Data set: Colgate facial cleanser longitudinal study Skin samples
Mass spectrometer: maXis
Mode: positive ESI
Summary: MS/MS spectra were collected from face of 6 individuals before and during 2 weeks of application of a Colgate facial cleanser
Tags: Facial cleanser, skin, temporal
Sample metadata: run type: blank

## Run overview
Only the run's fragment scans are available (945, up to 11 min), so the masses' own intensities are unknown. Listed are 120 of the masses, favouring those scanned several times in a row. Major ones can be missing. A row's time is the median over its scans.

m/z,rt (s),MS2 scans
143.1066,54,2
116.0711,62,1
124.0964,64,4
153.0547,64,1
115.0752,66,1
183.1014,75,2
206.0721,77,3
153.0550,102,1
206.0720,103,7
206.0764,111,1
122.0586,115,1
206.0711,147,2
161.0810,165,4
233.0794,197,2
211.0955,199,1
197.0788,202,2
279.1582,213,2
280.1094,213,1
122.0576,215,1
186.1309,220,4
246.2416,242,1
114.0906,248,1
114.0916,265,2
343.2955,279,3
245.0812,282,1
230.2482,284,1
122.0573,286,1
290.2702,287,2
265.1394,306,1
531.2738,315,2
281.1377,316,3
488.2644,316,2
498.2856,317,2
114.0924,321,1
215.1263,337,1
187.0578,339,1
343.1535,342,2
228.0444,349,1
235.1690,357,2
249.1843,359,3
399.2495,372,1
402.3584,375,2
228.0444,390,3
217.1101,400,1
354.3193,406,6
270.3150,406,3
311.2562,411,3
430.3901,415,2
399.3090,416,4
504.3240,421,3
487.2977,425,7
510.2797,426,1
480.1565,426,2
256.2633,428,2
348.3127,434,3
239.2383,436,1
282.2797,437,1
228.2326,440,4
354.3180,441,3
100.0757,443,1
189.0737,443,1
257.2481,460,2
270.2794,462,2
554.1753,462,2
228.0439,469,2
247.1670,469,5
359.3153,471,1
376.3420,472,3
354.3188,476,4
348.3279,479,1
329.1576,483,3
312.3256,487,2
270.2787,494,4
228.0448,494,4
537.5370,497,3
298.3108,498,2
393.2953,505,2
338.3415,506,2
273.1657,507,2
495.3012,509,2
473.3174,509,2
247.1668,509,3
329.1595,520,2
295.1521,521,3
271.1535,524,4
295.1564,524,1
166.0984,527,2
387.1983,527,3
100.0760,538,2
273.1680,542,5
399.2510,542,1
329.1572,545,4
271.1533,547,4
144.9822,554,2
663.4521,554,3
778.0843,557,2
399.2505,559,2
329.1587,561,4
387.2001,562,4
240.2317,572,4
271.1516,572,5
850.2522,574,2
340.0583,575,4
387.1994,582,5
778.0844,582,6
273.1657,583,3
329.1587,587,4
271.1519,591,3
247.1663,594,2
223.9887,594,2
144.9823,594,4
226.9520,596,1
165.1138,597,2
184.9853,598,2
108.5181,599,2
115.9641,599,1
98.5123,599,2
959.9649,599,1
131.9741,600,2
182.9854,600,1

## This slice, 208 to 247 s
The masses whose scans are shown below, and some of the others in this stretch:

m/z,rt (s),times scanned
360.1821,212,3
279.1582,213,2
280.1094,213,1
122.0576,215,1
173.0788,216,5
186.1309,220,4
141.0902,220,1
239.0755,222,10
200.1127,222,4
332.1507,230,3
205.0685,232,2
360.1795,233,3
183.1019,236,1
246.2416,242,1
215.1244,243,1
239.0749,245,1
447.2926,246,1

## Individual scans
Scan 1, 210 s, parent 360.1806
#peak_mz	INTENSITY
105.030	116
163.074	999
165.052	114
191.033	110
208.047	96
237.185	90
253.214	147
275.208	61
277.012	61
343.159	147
Ion formula probably C20H26NO5+. This scan alone may not settle the call.
Fragment ions:
163.074 C10H11O2+ (C10H15NO3 lost)
191.033 C10H7O4+ (C10H19NO lost)

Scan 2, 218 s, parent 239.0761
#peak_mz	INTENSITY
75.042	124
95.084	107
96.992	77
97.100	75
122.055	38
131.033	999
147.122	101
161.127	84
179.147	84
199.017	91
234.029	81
Ion formula probably C8H15O8+.
Fragment ions:
96.992 C4HO3+
131.033 C5H7O4+ (C3H8O4 lost)

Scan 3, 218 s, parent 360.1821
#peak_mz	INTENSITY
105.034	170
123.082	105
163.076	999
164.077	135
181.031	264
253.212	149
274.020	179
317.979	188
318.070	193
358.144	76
Ion formula probably C20H26NO5+. This scan alone may not settle the call.
Fragment ions:
105.034 C7H5O+
123.082 C8H11O+
163.076 C10H11O2+ (C10H15NO3 lost)

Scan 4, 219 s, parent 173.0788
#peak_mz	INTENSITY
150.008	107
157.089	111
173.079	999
Ion formula probably C6H14NaO4+. Possibly formed in the source.

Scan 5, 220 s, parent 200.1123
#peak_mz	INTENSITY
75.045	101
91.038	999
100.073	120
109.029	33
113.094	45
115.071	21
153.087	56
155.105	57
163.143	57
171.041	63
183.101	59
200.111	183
Ion C6H18NO6+, likely [M+NH4]+ of C6H14O6; structure open. This scan alone may not settle the call.
Fragment ions:
75.045 C3H7O2+
91.038 C3H7O3+
200.111 precursor

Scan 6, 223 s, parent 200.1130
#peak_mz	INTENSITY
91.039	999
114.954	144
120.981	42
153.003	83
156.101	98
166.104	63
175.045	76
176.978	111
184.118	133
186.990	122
Ion formula probably C6H18NO6+.
Fragment ions:
91.039 C3H7O3+

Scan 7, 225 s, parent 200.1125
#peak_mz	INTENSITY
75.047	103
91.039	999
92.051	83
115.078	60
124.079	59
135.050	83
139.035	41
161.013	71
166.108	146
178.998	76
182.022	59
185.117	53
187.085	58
Ion C6H18NO6+, likely [M+NH4]+ of C6H14O6; structure open. This scan alone may not settle the call.
Fragment ions:
91.039 C3H7O3+

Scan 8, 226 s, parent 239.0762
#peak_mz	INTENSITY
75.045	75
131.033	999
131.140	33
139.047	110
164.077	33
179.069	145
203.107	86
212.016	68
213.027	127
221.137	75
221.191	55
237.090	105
Ion formula probably C8H15O8+.
Fragment ions:
131.033 C5H7O4+ (C3H8O4 lost)

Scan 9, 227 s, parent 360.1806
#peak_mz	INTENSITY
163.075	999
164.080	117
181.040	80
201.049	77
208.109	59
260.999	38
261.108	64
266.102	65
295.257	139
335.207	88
Ion formula probably C20H26NO5+.
Fragment ions:
163.075 C10H11O2+ (C10H15NO3 lost)
266.102 C13H16NO5+ (C7H10 lost)

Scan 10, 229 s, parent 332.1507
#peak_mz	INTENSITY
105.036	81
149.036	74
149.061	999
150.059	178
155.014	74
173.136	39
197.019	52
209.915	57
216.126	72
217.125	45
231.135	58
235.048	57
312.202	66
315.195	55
Ion formula probably C18H22NO5+. This scan alone may not settle the call.

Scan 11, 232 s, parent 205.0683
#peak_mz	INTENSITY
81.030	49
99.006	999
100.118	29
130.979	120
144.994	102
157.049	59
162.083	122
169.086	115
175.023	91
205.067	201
Ion formula probably C6H14NaO6+. This ion alone may not settle the call.
Fragment ions:
99.006 C2H4NaO3+ (C4H10O3 lost)
205.067 precursor

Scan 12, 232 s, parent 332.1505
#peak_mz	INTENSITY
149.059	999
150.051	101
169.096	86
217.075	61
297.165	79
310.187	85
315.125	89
Ion formula probably C18H22NO5+. This scan alone may not settle the call.
Candidates for C18H18O5 [M+NH4]+, with the chance of each:
Diethylene glycol dibenzoate, O=C(OCCOCCOC(=O)c1ccccc1)c1ccccc1: 0.29
none of these: 0.71
Fragment ions:
149.059 C9H9O2+ (C9H13NO3 lost)

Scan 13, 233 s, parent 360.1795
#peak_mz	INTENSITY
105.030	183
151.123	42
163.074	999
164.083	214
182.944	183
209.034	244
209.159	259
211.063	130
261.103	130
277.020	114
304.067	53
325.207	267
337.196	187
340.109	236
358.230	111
Ion formula probably C20H26NO5+. This scan alone may not settle the call.

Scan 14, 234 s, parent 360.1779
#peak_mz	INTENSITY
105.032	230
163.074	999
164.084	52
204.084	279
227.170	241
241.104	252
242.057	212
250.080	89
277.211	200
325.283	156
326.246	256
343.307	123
Ion formula probably C20H26NO5+. This scan alone may not settle the call.

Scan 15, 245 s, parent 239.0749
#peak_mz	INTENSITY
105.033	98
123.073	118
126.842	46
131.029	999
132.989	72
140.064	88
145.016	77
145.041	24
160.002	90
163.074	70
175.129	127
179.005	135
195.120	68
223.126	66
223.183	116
Ion formula probably C10H9F2N4O+. This scan alone may not settle the call.
Fragment ions:
105.033 C7H5O+ (C3H4F2N4 lost)

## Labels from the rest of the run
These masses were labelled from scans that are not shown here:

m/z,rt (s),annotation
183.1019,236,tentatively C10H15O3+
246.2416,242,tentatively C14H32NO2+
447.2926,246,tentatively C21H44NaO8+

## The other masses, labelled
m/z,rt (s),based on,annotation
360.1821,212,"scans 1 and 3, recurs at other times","tentatively C20H26NO5+ (perhaps background, or a peak's tail)"
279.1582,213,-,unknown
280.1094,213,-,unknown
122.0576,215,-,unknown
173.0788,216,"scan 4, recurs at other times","tentatively C6H14NaO4+ (perhaps background, or a peak's tail)"
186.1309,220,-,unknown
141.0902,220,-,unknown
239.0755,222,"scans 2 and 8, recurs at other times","tentatively C8H15O8+ (perhaps background, or a peak's tail)"
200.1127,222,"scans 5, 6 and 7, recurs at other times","probably C6H14O6 [M+NH4]+ (perhaps background, or a peak's tail)"
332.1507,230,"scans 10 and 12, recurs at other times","tentatively C18H22NO5+ (perhaps background, or a peak's tail)"
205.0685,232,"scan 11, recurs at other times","tentatively C6H14NaO6+ (perhaps background, or a peak's tail)"
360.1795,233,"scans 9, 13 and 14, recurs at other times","tentatively C20H26NO5+ (perhaps background, or a peak's tail)"
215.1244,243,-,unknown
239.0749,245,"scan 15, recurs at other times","tentatively C10H9F2N4O+ (perhaps background, or a peak's tail)"